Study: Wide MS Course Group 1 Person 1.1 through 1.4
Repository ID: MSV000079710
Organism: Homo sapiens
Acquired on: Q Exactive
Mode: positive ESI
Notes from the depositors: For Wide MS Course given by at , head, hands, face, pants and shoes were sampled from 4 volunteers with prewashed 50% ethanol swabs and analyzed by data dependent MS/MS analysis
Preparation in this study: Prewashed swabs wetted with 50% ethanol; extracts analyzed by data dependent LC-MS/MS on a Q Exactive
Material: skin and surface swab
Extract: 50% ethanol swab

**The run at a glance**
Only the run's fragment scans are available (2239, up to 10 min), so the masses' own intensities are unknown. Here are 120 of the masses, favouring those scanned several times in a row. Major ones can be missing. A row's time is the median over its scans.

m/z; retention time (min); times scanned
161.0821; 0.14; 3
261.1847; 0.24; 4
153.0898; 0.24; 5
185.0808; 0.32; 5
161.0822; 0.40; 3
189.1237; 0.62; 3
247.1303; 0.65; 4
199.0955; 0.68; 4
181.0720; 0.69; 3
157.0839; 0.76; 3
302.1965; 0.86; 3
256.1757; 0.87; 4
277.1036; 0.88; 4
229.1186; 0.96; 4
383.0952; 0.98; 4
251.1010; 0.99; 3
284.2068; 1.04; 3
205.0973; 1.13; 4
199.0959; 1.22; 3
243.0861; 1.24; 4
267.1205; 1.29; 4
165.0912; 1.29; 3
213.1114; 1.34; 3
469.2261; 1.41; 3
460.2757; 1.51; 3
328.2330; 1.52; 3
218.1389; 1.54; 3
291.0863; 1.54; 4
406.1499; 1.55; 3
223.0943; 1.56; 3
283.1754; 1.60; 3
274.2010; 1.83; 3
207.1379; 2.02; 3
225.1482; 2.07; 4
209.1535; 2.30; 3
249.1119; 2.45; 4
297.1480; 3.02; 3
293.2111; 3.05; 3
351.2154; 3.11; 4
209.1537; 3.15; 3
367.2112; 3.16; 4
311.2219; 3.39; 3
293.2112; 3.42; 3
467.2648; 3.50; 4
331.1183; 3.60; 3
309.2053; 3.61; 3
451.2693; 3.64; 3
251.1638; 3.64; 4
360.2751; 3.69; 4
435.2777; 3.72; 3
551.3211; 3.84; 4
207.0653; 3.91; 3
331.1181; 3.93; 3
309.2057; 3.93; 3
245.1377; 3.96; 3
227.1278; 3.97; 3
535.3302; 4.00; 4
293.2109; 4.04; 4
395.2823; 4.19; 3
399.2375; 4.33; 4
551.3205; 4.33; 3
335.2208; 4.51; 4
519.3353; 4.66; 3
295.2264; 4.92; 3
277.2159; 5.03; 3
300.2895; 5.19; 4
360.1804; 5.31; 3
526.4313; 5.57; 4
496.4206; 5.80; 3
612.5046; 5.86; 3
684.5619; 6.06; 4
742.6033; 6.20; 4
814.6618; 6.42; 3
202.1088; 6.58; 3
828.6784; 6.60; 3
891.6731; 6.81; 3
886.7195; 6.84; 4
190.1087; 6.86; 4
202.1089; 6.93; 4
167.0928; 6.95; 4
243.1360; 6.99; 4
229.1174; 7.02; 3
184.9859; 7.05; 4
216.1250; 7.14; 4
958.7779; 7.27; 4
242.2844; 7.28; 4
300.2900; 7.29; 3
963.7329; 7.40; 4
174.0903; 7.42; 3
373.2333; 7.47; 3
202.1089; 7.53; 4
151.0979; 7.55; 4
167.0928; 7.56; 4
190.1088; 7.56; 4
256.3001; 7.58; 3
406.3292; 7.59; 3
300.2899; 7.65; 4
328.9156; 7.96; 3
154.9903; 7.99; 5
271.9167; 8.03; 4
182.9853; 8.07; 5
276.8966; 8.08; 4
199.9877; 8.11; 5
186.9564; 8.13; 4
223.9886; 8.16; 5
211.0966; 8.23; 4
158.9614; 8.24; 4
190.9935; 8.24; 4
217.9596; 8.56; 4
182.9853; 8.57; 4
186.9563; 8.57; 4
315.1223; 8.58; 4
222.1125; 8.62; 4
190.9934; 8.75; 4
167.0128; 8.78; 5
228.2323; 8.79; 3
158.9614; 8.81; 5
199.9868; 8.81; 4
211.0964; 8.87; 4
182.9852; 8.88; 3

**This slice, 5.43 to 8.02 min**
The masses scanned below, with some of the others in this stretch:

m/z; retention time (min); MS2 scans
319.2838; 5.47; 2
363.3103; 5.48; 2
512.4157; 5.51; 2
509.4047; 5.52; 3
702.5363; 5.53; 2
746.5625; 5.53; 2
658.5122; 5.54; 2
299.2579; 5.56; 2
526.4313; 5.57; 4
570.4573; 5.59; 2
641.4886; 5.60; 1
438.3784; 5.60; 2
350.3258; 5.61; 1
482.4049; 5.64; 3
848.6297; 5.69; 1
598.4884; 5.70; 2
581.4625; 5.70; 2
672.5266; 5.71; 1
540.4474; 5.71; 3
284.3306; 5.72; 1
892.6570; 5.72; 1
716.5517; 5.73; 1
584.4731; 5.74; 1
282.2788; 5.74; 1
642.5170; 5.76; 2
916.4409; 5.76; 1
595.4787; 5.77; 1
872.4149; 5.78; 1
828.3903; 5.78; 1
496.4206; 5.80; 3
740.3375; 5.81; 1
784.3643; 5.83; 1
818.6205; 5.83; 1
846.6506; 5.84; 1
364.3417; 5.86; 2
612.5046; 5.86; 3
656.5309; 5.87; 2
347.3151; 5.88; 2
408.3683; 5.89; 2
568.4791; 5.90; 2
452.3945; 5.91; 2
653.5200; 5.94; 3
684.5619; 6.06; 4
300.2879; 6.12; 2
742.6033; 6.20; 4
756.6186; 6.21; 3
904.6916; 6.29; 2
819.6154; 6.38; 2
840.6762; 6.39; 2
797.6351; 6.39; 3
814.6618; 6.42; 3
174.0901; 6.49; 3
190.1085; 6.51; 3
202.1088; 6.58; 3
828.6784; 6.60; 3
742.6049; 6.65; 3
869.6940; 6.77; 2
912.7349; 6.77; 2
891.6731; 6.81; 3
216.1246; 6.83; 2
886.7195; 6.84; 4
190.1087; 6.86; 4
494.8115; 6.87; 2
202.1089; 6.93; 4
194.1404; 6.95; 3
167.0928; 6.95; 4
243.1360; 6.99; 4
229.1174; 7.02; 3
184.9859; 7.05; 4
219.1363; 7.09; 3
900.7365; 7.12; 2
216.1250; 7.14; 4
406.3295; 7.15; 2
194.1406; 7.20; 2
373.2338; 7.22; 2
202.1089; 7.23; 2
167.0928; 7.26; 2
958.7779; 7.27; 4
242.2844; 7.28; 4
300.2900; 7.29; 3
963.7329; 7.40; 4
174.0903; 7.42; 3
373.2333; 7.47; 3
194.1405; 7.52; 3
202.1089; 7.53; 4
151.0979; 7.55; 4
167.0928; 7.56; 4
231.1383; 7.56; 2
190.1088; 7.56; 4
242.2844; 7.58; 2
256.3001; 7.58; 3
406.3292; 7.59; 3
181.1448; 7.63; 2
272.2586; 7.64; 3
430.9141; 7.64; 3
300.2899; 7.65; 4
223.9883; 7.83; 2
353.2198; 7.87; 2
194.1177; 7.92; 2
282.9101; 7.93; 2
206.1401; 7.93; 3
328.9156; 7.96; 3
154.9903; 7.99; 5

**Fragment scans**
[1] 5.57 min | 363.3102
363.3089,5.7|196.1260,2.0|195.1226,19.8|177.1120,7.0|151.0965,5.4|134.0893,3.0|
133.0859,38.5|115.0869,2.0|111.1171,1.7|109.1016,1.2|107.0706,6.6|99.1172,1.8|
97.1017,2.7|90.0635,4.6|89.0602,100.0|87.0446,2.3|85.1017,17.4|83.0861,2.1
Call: Tentatively 3,6,9,12-Tetraoxatetracosan-1-ol, CCCCCCCCCCCCOCCOCCOCCOCCO or a related isomer (C20H42O5, [M+H]+). Confidence 0.58. Class: Organooxygen compounds.
Chance of each structure for C20H42O5 [M+H]+:
  3,6,9,12-Tetraoxatetracosan-1-ol, CCCCCCCCCCCCOCCOCCOCCOCCO, p=0.30
  2-[2-[2-[2-(3-methylundecoxy)ethoxy]ethoxy]ethoxy]ethanol, CCCCCCCCC(C)CCOCCOCCOCCOCCO, p=0.03
  not listed, p=0.67
Fragment ions:
  363.3089 C20H43O5+ (precursor)
  195.1226 C8H19O5+
  151.0965 C6H15O4+
  107.0706 C4H11O3+
  85.1017 C6H13+

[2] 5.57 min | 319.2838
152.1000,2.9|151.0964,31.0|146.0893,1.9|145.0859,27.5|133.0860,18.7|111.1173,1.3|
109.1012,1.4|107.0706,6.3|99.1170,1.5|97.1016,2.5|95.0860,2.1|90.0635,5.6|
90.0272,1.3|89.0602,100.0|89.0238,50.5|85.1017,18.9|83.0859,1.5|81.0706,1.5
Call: Tentatively Triethylene Glycol Monododecyl Ether, CCCCCCCCCCCCOCCOCCOCCO or a related isomer (C18H38O4, [M+H]+). Confidence 0.58. Class: Organooxygen compounds.
Fragment ions:
  151.0964 C6H15O4+
  145.0859 C7H13O3+
  107.0706 C4H11O3+
  89.0238 C3H5O3+
  85.1017 C6H13+

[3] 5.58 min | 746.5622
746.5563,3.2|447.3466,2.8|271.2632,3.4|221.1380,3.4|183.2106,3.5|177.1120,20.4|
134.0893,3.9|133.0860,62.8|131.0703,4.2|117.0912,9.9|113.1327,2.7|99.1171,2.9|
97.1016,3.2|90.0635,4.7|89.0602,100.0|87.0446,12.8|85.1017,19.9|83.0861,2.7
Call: Tentatively CCCCCCCCCCCCCOCCOCCOCCOCCOCCOCCOCCOCCOCCOCCOCCOCCO or a related isomer (C37H76O13, [M+NH4]+). Confidence 0.51.
Chance of each structure for C37H76O13 [M+NH4]+:
  CCCCCCCCCCCCCOCCOCCOCCOCCOCCOCCOCCOCCOCCOCCOCCOCCO, p=0.37
  CC(C)CCCCCCCCCCOCCOCCOCCOCCOCCOCCOCCOCCOCCOCCOCCOCCO, p=0.04
  not listed, p=0.59
Fragment ions:
  746.5563 C37H80NO13+ (precursor)
  177.1120 C8H17O4+
  133.0860 C6H13O3+
  131.0703 C6H11O3+
  117.0912 C6H13O2+
  89.0602 C4H9O2+
  87.0446 C4H7O2+
  85.1017 C6H13+

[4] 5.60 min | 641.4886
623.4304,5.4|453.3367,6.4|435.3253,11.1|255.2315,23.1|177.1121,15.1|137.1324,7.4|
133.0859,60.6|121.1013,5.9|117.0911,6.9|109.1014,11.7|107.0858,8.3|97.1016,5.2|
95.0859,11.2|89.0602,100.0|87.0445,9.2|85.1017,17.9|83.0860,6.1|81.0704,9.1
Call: Small ions: 137.1324 C10H17+, 133.0859 C6H13O3+, 121.1013 C9H13+, 117.0911 C6H13O2+, 109.1014 C8H13+, 107.0858 C8H11+, 97.1016 C7H13+, 95.0859 C7H11+, 89.0602 C4H9O2+, 87.0445 C4H7O2+, 85.1017 C6H13+, 83.0860 C6H11+, 81.0704 C6H9+. No confident formula. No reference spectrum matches.

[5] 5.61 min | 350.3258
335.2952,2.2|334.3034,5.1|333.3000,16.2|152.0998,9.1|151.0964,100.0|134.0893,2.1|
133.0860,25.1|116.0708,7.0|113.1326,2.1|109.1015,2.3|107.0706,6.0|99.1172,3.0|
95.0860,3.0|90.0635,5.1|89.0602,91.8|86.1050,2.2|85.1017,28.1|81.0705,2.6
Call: Tentatively 2-[2-(2-tridecoxyethoxy)ethoxy]ethanol, CCCCCCCCCCCCCOCCOCCOCCO or a related isomer (C19H40O4, [M+NH4]+). Confidence 0.56. Class: Organooxygen compounds.
Fragment ions:
  333.3000 C19H41O4+ (NH3 lost)
  151.0964 C6H15O4+
  107.0706 C4H11O3+
  85.1017 C6H13+

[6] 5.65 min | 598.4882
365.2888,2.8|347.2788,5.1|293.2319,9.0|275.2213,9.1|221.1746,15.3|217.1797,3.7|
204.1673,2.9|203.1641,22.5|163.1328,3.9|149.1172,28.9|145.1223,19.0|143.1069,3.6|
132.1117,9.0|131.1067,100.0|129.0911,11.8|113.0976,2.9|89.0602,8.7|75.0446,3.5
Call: Ion formula probably C31H68NO9+. Confidence 0.69.
Fragment ions:
  293.2319 C15H33O5+
  275.2213 C15H31O4+
  221.1746 C11H25O4+
  203.1641 C11H23O3+
  149.1172 C7H17O3+
  145.1223 C8H17O2+
  131.1067 C7H15O2+
  129.0911 C7H13O2+

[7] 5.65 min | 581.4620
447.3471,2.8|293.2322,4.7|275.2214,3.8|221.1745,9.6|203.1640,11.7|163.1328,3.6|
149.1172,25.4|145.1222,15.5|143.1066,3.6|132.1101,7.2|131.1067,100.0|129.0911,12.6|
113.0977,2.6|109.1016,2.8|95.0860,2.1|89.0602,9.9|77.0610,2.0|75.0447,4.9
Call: Ion formula probably C31H65O9+. This ion alone may not settle the call. Confidence 0.62.
Fragment ions:
  293.2322 C15H33O5+
  221.1745 C11H25O4+
  203.1640 C11H23O3+
  149.1172 C7H17O3+
  145.1222 C8H17O2+
  131.1067 C7H15O2+
  129.0911 C7H13O2+
  75.0447 C3H7O2+

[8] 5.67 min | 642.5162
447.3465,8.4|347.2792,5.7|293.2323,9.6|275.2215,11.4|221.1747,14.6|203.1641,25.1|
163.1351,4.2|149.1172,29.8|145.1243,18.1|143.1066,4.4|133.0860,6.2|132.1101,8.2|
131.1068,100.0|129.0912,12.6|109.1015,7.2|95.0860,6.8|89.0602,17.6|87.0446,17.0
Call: Ion C33H72NO10+, likely [M+NH4]+ of C33H68O10; structure open. Confidence 0.89. Class: Organooxygen compounds. A better scan would help confirm this.
Chance of each structure for C33H68O10 [M+NH4]+:
  CCCCCCCCCCCCCCCOCCOCCOCCOCCOCCOCCOCCOCCOCCO, p=0.41
  not listed, p=0.59
Fragment ions:
  347.2792 C19H39O5+
  293.2323 C15H33O5+
  275.2215 C15H31O4+
  221.1747 C11H25O4+
  203.1641 C11H23O3+
  149.1172 C7H17O3+
  143.1066 C8H15O2+
  133.0860 C6H13O3+
  131.1068 C7H15O2+
  129.0912 C7H13O2+
  109.1015 C8H13+
  95.0860 C7H11+
  89.0602 C4H9O2+
  87.0446 C4H7O2+

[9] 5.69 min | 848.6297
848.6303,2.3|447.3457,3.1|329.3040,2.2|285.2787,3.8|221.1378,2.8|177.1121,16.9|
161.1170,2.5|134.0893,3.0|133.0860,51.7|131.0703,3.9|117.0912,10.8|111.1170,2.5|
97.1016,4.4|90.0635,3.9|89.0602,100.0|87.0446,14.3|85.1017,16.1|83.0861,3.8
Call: Ion C42H90NO15+, likely [M+NH4]+ of C42H86O15; structure open. Confidence 0.79. Class: Organooxygen compounds.
Chance of each structure for C42H86O15 [M+NH4]+:
  CCCCCCCCCCCCCCOCCOCCOCCOCCOCCOCCOCCOCCOCCOCCOCCOCCOCCOCCO, p=0.47
  not listed, p=0.53
Fragment ions:
  848.6303 C42H90NO15+ (precursor)
  177.1121 C8H17O4+
  133.0860 C6H13O3+
  117.0912 C6H13O2+
  97.1016 C7H13+
  89.0602 C4H9O2+
  87.0446 C4H7O2+
  85.1017 C6H13+

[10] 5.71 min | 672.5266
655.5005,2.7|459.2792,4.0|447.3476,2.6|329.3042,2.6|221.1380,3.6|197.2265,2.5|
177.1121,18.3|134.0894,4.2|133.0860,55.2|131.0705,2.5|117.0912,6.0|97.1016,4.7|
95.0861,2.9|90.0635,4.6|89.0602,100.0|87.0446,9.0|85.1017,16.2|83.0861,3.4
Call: Ion C34H74NO11+, likely [M+NH4]+ of C34H70O11; structure open. Confidence 0.88. Class: Organooxygen compounds.
Chance of each structure for C34H70O11 [M+NH4]+:
  CCCCCCCCCCCCCCOCCOCCOCCOCCOCCOCCOCCOCCOCCOCCO, p=0.28
  CCCCCCCCCCCCC(C)OCCOCCOCCOCCOCCOCCOCCOCCOCCOCCO (in silico), p=0.05
  not listed, p=0.67
Fragment ions:
  459.2792 C20H43O11+
  177.1121 C8H17O4+
  133.0860 C6H13O3+
  117.0912 C6H13O2+
  97.1016 C7H13+
  89.0602 C4H9O2+
  87.0446 C4H7O2+
  85.1017 C6H13+

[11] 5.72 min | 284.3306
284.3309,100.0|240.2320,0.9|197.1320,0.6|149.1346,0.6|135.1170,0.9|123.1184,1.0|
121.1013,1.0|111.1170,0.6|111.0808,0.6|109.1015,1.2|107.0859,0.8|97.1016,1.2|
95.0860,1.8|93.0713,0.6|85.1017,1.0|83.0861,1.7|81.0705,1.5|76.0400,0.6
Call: Ion formula probably C19H42N+.

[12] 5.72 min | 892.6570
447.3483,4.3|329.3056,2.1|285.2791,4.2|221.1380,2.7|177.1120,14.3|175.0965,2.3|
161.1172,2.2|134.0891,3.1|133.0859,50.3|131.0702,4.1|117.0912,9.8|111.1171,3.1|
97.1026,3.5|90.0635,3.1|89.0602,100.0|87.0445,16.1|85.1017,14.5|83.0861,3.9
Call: Tentatively CCCCCCCCCCCCCCOCCOCCOCCOCCOCCOCCOCCOCCOCCOCCOCCOCCOCCOCCOCCO or a related isomer (C44H90O16, [M+NH4]+). Confidence 0.52.
Chance of each structure for C44H90O16 [M+NH4]+:
  CCCCCCCCCCCCCCOCCOCCOCCOCCOCCOCCOCCOCCOCCOCCOCCOCCOCCOCCOCCO, p=0.33
  not listed, p=0.67
Fragment ions:
  447.3483 C28H47O4+
  285.2791 C18H37O2+
  177.1120 C8H17O4+
  133.0859 C6H13O3+
  131.0702 C6H11O3+
  117.0912 C6H13O2+
  89.0602 C4H9O2+
  87.0445 C4H7O2+
  85.1017 C6H13+

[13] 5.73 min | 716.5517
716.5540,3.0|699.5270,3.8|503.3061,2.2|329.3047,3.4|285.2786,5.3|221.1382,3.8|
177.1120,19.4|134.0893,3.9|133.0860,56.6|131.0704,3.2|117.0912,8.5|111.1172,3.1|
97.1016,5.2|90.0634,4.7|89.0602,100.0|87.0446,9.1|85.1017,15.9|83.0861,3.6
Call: Tentatively CCCCCCCCCCCCCCOCCOCCOCCOCCOCCOCCOCCOCCOCCOCCOCCO or a related isomer (C36H74O12, [M+NH4]+). Confidence 0.69. Class: Organooxygen compounds.
Fragment ions:
  716.5540 C36H78NO12+ (precursor)
  285.2786 C18H37O2+
  177.1120 C8H17O4+
  133.0860 C6H13O3+
  117.0912 C6H13O2+
  97.1016 C7H13+
  89.0602 C4H9O2+
  87.0446 C4H7O2+
  85.1017 C6H13+

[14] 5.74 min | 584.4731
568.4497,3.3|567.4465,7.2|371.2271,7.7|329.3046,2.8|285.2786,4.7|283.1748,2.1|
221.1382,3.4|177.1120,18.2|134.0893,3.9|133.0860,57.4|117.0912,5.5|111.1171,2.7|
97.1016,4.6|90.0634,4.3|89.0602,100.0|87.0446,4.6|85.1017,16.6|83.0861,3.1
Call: Tentatively CCCCCCCCCCCCCCOCCOCCOCCOCCOCCOCCOCCOCCO or a related isomer (C30H62O9, [M+NH4]+). Confidence 0.65. Class: Organooxygen compounds.
Fragment ions:
  567.4465 C30H63O9+ (NH3 lost)
  371.2271 C16H35O9+
  285.2786 C18H37O2+
  177.1120 C8H17O4+
  133.0860 C6H13O3+
  117.0912 C6H13O2+
  97.1016 C7H13+
  89.0602 C4H9O2+
  87.0446 C4H7O2+
  85.1017 C6H13+

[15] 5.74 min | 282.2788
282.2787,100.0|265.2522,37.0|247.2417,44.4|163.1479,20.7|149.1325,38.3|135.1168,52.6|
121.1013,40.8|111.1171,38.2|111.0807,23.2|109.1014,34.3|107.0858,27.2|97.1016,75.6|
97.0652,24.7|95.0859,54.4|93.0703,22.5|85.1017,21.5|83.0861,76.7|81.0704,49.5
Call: A weak lead: FA 18:1 amide, C18H35NO, [M+H]+. Confidence 0.63.
Fragment ions:
  282.2787 C18H36NO+ (precursor)
  265.2522 C18H33O+ (NH3 lost)
  247.2417 C18H31+ (H2O + NH3 lost)
  149.1325 C11H17+
  135.1168 C10H15+
  121.1013 C9H13+
  111.1171 C8H15+
  111.0807 C7H11O+
  109.1014 C8H13+
  107.0858 C8H11+
  97.1016 C7H13+
  97.0652 C6H9O+
  95.0859 C7H11+
  93.0703 C7H9+
  85.1017 C6H13+
  83.0861 C6H11+
  81.0704 C6H9+

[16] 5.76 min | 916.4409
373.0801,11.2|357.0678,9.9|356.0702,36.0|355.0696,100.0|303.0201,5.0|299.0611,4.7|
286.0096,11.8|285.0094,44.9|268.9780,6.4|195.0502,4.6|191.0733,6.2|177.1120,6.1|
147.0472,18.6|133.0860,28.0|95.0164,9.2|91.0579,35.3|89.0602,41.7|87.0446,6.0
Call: Small ions: 133.0860 C6H13O3+, 89.0602 C4H9O2+, 87.0446 C4H7O2+. No confident formula. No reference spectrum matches.

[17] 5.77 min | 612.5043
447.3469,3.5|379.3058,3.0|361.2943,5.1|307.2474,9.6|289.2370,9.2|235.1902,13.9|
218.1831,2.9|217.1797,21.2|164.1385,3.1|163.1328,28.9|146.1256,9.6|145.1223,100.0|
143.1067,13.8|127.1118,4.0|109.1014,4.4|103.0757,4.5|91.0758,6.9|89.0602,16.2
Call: Ion C32H70NO9+, likely [M+NH4]+ of C32H66O9; structure open. Confidence 0.78.
Chance of each structure for C32H66O9 [M+NH4]+:
  CCC(O)COC(CC)COC(CC)COC(CC)COC(CC)COC(CC)COC(CC)COC(CC)CO, p=0.10
  OCCCCOCCCCOCCCCOCCCCOCCCCOCCCCOCCCCOCCCCO, p=0.07
  not listed, p=0.83
Fragment ions:
  307.2474 C16H35O5+
  289.2370 C16H33O4+
  235.1902 C12H27O4+
  217.1797 C12H25O3+
  163.1328 C8H19O3+
  145.1223 C8H17O2+
  143.1067 C8H15O2+
  109.1014 C8H13+
  103.0757 C5H11O2+
  91.0758 C4H11O2+

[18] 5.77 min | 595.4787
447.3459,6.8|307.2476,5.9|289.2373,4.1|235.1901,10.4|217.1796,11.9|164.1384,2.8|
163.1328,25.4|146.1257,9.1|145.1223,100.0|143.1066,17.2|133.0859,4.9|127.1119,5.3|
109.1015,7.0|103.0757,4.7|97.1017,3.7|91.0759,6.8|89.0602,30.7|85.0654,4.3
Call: Ion C32H67O9+, likely [M+H]+ of C32H66O9; structure open. Confidence 0.77. Class: Organooxygen compounds.
Fragment ions:
  307.2476 C16H35O5+
  289.2373 C16H33O4+
  235.1901 C12H27O4+
  217.1796 C12H25O3+
  163.1328 C8H19O3+
  145.1223 C8H17O2+
  143.1066 C8H15O2+
  127.1119 C8H15O+
  109.1015 C8H13+
  103.0757 C5H11O2+
  91.0759 C4H11O2+
  85.0654 C5H9O+

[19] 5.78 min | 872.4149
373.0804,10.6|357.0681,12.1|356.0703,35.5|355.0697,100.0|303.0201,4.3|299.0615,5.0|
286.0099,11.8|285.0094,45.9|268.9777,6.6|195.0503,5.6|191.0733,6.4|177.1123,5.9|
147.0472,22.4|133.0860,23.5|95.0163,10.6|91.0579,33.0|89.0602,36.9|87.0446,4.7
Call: Small ions: 133.0860 C6H13O3+, 89.0602 C4H9O2+. No confident formula. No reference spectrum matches.

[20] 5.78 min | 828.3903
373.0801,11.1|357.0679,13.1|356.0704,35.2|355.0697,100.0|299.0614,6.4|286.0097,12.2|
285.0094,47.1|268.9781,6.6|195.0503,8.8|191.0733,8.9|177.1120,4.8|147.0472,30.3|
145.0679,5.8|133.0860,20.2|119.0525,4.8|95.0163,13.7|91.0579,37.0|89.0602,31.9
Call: Small ions: 133.0860 C6H13O3+, 89.0602 C4H9O2+. No confident formula. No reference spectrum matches.

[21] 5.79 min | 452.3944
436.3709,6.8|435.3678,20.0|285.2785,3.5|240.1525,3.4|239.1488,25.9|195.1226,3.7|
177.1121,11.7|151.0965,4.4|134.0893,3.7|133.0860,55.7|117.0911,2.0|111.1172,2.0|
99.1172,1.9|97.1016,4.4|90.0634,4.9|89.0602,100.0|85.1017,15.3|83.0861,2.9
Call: Tentatively CCCCCCCCCCCCCCOCCOCCOCCOCCOCCO or a related isomer (C24H50O6, [M+NH4]+). Confidence 0.55. Class: Organooxygen compounds.
Fragment ions:
  435.3678 C24H51O6+ (NH3 lost)
  239.1488 C10H23O6+
  151.0965 C6H15O4+
  97.1016 C7H13+
  85.1017 C6H13+

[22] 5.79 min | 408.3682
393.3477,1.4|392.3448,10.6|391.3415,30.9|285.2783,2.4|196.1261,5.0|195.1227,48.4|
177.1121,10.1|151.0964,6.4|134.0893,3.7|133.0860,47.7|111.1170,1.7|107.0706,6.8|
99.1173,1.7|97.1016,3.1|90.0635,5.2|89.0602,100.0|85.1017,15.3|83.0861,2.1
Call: Tentatively 2-[2-[2-(2-tetradecoxyethoxy)ethoxy]ethoxy]ethanol, CCCCCCCCCCCCCCOCCOCCOCCOCCO or a related isomer (C22H46O5, [M+NH4]+). Confidence 0.69. Class: Organooxygen compounds.
Fragment ions:
  391.3415 C22H47O5+ (NH3 lost)
  195.1227 C8H19O5+
  151.0964 C6H15O4+
  107.0706 C4H11O3+
  85.1017 C6H13+

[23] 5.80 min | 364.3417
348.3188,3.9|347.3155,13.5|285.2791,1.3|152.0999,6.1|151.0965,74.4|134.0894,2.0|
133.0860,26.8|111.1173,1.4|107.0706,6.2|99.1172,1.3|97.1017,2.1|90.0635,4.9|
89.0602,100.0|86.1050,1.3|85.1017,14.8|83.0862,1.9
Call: Tentatively 2-[2-(2-tetradecoxyethoxy)ethoxy]ethanol, CCCCCCCCCCCCCCOCCOCCOCCO or a related isomer (C20H42O4, [M+NH4]+). Confidence 0.61. Class: Organooxygen compounds.
Fragment ions:
  347.3155 C20H43O4+ (NH3 lost)
  151.0965 C6H15O4+
  107.0706 C4H11O3+
  85.1017 C6H13+

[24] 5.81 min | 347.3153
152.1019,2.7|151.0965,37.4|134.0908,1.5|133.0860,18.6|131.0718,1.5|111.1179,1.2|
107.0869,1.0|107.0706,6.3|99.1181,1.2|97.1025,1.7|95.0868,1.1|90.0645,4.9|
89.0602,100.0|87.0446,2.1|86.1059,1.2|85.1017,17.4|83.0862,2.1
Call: Appears at about the same time as scan 23, and the two masses fit one molecule, C20H42O4, as [M+NH4]+ there and [M+H]+ here. Likely 2-[2-(2-tetradecoxyethoxy)ethoxy]ethanol, CCCCCCCCCCCCCCOCCOCCOCCO or a close isomer (C20H42O4, [M+H]+). Confidence 0.72. Class: Organooxygen compounds.
Fragment ions:
  151.0965 C6H15O4+
  107.0706 C4H11O3+
  85.1017 C6H13+

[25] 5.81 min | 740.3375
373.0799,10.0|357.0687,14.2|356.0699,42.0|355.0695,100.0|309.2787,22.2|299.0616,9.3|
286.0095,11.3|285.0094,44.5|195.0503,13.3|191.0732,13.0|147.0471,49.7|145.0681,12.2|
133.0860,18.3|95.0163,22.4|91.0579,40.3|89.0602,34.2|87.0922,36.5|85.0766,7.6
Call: Small ions: 133.0860 C6H13O3+, 89.0602 C4H9O2+, 87.0922 C4H11N2+, 85.0766 C4H9N2+. No confident formula. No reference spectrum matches.

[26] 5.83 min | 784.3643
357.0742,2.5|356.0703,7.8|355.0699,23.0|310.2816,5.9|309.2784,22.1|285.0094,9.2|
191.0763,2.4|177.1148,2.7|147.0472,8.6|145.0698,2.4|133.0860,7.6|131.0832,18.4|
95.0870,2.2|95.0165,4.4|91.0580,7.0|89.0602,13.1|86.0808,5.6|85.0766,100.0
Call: Small ions: 133.0860 C6H13O3+, 89.0602 C4H9O2+, 85.0766 C4H9N2+. No confident formula. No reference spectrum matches.

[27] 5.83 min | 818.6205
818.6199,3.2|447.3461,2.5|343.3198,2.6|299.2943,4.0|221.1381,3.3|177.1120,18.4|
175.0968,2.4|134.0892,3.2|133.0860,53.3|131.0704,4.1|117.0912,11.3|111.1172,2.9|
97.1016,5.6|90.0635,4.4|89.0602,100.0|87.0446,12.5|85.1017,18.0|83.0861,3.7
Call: Tentatively CCCCCCCCCCCCCCCOCCOCCOCCOCCOCCOCCOCCOCCOCCOCCOCCOCCOCCO or a related isomer (C41H84O14, [M+NH4]+). Confidence 0.50.
Fragment ions:
  818.6199 C41H88NO14+ (precursor)
  299.2943 C19H39O2+
  177.1120 C8H17O4+
  133.0860 C6H13O3+
  131.0704 C6H11O3+
  117.0912 C6H13O2+
  97.1016 C7H13+
  89.0602 C4H9O2+
  87.0446 C4H7O2+
  85.1017 C6H13+

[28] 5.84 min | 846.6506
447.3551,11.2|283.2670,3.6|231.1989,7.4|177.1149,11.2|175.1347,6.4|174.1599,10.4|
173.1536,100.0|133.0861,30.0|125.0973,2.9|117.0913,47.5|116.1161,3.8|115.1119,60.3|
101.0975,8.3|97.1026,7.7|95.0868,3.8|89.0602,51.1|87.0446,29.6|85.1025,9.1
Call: Ion C43H92NO14+, likely [M+NH4]+ of C43H88O14; structure open. Confidence 0.75. Class: Organooxygen compounds.
Chance of each structure for C43H88O14 [M+NH4]+:
  CCCCOC(C)COC(C)COC(C)COC(C)COC(C)COC(C)COC(C)COC(C)COC(C)COC(C)COC(C)COC(C)COC(C)CO, p=0.05
  CCCCOCC(C)OCC(C)OCC(C)OCC(C)OCC(C)OCC(C)OCC(C)OCC(C)OCC(C)OCC(C)OCC(C)OCC(C)OCC(C)O (in silico), p=0.04
  CCCCOCCCOCCCOCCCOCCCOCCCOCCCOCCCOCCCOCCCOCCCOCCCOCCCOCCCO, p=0.03
  not listed, p=0.88
Fragment ions:
  177.1149 C11H15NO+•
  173.1536 C10H21O2+
  133.0861 C6H13O3+
  117.0913 C6H13O2+
  115.1119 C7H15O+
  89.0602 C4H9O2+
  87.0446 C4H7O2+

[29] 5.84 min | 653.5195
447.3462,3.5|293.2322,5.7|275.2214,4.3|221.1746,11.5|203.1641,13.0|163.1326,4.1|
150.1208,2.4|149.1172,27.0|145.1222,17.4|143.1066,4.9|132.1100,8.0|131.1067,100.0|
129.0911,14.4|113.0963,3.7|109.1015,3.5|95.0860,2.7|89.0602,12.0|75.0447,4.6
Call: Small ions: 149.1172 C7H17O3+, 131.1067 C7H15O2+, 129.0911 C7H13O2+, 89.0602 C4H9O2+. Formula candidates: C35H73O10+, score 0.39. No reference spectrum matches.

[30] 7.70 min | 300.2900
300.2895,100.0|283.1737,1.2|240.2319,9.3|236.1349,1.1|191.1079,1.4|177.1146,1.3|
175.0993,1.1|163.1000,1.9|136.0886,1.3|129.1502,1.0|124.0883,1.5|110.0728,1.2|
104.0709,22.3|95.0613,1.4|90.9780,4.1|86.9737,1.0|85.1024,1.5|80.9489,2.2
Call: Ion formula probably C18H38NO2+. Confidence 0.84.
Fragment ions:
  300.2895 C18H38NO2+ (precursor)
  240.2319 C15H30NO+ (C3H8O lost)
  104.0709 C4H10NO2+

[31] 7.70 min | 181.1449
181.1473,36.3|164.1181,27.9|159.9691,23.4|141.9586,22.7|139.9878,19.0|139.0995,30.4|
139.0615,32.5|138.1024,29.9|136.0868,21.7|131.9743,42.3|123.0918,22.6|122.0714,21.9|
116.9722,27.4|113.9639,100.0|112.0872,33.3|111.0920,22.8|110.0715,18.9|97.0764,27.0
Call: Ion formula probably C9H17N4+. This spectrum alone may not be enough to confirm it. Some main peaks are unassigned, so the spectrum may be mixed.

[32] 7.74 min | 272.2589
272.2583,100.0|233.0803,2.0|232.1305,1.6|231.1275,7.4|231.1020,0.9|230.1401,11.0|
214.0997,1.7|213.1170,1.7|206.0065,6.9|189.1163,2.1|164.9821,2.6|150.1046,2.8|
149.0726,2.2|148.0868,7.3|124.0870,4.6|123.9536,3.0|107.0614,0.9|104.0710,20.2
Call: Ion C16H34NO2+, likely [M+H]+ of C16H33NO2; structure open.

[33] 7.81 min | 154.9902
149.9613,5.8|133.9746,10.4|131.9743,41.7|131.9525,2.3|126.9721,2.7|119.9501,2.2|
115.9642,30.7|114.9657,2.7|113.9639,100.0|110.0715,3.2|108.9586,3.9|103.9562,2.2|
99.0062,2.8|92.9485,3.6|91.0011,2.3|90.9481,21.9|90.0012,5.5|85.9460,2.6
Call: Reads as inorganic or metal-containing ion. Confidence 0.80.

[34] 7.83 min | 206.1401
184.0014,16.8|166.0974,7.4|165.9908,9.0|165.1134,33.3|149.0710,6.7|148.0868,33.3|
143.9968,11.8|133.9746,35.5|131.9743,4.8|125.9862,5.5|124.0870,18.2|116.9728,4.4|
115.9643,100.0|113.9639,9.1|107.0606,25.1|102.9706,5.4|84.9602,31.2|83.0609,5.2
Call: Ion formula C10H16N5+; adduct and structure open. A better scan would help confirm this. Some main peaks are unassigned, so the spectrum may be mixed.

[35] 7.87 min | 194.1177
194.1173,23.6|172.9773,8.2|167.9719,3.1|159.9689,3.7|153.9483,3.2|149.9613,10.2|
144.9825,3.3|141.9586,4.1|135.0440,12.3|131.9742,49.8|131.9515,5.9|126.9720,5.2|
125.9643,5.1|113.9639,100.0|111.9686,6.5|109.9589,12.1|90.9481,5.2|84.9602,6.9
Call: Ion formula probably C11H16NO2+. Some main peaks are unassigned, so the spectrum may be mixed.

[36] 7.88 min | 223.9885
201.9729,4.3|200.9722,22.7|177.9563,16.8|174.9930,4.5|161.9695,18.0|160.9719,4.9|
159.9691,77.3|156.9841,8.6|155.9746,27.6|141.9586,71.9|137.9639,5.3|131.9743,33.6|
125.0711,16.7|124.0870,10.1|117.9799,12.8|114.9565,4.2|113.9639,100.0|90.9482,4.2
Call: Reads as inorganic or metal-containing ion. Confidence 0.80.

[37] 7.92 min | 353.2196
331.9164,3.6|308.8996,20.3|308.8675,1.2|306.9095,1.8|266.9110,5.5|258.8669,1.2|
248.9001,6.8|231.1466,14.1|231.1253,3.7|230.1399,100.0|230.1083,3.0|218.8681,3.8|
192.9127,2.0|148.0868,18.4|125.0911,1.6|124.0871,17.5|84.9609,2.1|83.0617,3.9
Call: Reads as magnesium adduct ion (MgC13H35N3O4S+). Confidence 0.71.

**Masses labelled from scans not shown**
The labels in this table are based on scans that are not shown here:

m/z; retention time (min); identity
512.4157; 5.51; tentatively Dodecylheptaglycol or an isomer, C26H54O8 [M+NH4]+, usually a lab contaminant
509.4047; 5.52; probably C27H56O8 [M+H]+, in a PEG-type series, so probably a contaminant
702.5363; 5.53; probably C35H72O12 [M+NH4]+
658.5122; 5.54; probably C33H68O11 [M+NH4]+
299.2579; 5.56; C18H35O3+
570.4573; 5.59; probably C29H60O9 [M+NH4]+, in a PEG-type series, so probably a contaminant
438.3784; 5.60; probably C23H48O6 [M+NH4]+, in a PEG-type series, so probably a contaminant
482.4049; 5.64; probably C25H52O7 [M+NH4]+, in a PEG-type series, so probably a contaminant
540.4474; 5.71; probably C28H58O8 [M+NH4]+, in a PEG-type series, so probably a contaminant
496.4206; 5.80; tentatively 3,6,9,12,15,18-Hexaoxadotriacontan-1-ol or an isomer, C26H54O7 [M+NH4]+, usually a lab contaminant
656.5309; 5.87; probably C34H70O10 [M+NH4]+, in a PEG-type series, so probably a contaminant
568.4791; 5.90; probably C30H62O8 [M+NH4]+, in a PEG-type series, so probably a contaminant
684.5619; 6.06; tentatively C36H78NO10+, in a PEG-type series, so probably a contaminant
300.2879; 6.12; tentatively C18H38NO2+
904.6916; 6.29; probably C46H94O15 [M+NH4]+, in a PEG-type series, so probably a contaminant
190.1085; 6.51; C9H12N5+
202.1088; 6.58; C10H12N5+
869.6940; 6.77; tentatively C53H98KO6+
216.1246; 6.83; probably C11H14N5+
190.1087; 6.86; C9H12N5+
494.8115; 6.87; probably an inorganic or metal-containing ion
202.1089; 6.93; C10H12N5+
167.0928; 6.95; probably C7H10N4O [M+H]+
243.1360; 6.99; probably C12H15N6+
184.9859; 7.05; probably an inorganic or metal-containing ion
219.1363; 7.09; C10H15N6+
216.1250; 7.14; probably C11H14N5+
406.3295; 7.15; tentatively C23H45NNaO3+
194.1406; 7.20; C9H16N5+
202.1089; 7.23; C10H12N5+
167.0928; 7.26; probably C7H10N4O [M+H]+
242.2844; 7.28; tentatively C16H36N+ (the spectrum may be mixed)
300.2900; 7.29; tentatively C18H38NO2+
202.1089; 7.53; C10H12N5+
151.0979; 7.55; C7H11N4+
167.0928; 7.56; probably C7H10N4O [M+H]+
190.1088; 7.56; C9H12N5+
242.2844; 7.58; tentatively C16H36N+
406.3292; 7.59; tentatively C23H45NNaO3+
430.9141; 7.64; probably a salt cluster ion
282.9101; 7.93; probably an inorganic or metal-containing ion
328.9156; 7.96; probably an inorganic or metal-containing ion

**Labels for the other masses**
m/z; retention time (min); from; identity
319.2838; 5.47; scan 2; tentatively Triethylene Glycol Monododecyl Ether or an isomer, C18H38O4 [M+H]+, usually a lab contaminant
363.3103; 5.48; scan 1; tentatively 3,6,9,12-Tetraoxatetracosan-1-ol or an isomer, C20H42O5 [M+H]+, usually a lab contaminant
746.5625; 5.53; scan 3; tentatively CCCCCCCCCCCCCOCCOCCOCCOCCOCCOCCOCCOCCOCCOCCOCCOCCO or an isomer, C37H76O13 [M+NH4]+, usually a lab contaminant
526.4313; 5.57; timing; probably [M+NH4]+ of the molecule that gives 509.4047 (C27H56O8), in a PEG-type series, so probably a contaminant
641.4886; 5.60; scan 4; unknown
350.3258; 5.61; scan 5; tentatively 2-[2-(2-tridecoxyethoxy)ethoxy]ethanol or an isomer, C19H40O4 [M+NH4]+, usually a lab contaminant
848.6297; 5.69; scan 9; probably C42H86O15 [M+NH4]+, in a PEG-type series, so probably a contaminant
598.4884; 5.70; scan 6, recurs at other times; tentatively C31H68NO9+ (perhaps background, or a peak's tail)
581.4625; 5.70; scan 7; tentatively C31H65O9+
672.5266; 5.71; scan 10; probably C34H70O11 [M+NH4]+, in a PEG-type series, so probably a contaminant
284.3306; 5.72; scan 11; tentatively C19H42N+
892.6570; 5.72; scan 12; tentatively CCCCCCCCCCCCCCOCCOCCOCCOCCOCCOCCOCCOCCOCCOCCOCCOCCOCCOCCOCCO or an isomer, C44H90O16 [M+NH4]+, usually a lab contaminant
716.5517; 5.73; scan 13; tentatively CCCCCCCCCCCCCCOCCOCCOCCOCCOCCOCCOCCOCCOCCOCCOCCO or an isomer, C36H74O12 [M+NH4]+, usually a lab contaminant
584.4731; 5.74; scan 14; tentatively CCCCCCCCCCCCCCOCCOCCOCCOCCOCCOCCOCCOCCO or an isomer, C30H62O9 [M+NH4]+, usually a lab contaminant
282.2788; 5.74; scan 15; tentatively FA 18:1 amide, C18H35NO [M+H]+, usually a lab contaminant
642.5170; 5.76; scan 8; probably C33H68O10 [M+NH4]+
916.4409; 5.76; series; likely a PEG-type polymer or detergent, in a series 44.026 Da apart in neutral mass
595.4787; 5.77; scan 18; probably C32H66O9 [M+H]+
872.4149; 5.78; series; likely a PEG-type polymer or detergent, in a series 44.026 Da apart in neutral mass
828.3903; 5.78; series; likely a PEG-type polymer or detergent, in a series 44.026 Da apart in neutral mass
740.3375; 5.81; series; likely a PEG-type polymer or detergent, in a series 44.026 Da apart in neutral mass
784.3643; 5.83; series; likely a PEG-type polymer or detergent, in a series 44.026 Da apart in neutral mass
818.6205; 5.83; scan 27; tentatively CCCCCCCCCCCCCCCOCCOCCOCCOCCOCCOCCOCCOCCOCCOCCOCCOCCOCCO or an isomer, C41H84O14 [M+NH4]+, usually a lab contaminant
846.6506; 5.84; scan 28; probably C43H88O14 [M+NH4]+
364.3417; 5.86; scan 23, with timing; probably [M+NH4]+ of the molecule that gives 347.3151 (likely 2-[2-(2-tetradecoxyethoxy)ethoxy]ethanol or an isomer), usually a lab contaminant
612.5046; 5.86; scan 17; probably C32H66O9 [M+NH4]+, in a PEG-type series, so probably a contaminant
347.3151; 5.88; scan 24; likely 2-[2-(2-tetradecoxyethoxy)ethoxy]ethanol or an isomer, C20H42O4 [M+H]+, usually a lab contaminant
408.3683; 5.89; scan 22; tentatively 2-[2-[2-(2-tetradecoxyethoxy)ethoxy]ethoxy]ethanol or an isomer, C22H46O5 [M+NH4]+, usually a lab contaminant
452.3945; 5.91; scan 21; tentatively CCCCCCCCCCCCCCOCCOCCOCCOCCOCCO or an isomer, C24H50O6 [M+NH4]+, usually a lab contaminant
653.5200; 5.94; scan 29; unknown
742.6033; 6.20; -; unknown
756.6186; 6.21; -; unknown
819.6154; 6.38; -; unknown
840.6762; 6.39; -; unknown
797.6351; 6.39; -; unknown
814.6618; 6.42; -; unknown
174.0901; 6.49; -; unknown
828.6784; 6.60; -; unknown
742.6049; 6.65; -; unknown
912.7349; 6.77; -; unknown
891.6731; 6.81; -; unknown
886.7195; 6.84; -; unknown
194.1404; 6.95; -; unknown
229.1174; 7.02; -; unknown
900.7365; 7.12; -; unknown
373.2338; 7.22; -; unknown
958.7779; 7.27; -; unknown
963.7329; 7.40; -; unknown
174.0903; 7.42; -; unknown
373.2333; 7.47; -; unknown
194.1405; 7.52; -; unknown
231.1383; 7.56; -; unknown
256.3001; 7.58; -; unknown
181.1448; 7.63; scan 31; tentatively C9H17N4+ (the spectrum may be mixed)
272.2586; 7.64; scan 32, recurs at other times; probably C16H33NO2 [M+H]+ (perhaps background, or a peak's tail)
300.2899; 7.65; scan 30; tentatively C18H38NO2+
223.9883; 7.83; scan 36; probably an inorganic or metal-containing ion
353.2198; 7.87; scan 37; probably a magnesium adduct ion
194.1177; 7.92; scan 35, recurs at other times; tentatively C11H16NO2+ (the spectrum may be mixed) (perhaps background, or a peak's tail)
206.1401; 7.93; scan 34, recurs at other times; probably C10H16N5+ (the spectrum may be mixed) (perhaps background, or a peak's tail)
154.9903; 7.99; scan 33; probably an inorganic or metal-containing ion

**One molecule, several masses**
- At 5.52 min, 2 masses probably come from one molecule, C27H56O8, in a PEG-type series, so probably a contaminant: 509.4047 [M+H]+ and 526.4313 [M+NH4]+.
- At 5.88 min, 2 masses probably come from one molecule, likely 2-[2-(2-tetradecoxyethoxy)ethoxy]ethanol or an isomer (C20H42O4), usually a lab contaminant: 347.3151 [M+H]+ and 364.3417 [M+NH4]+.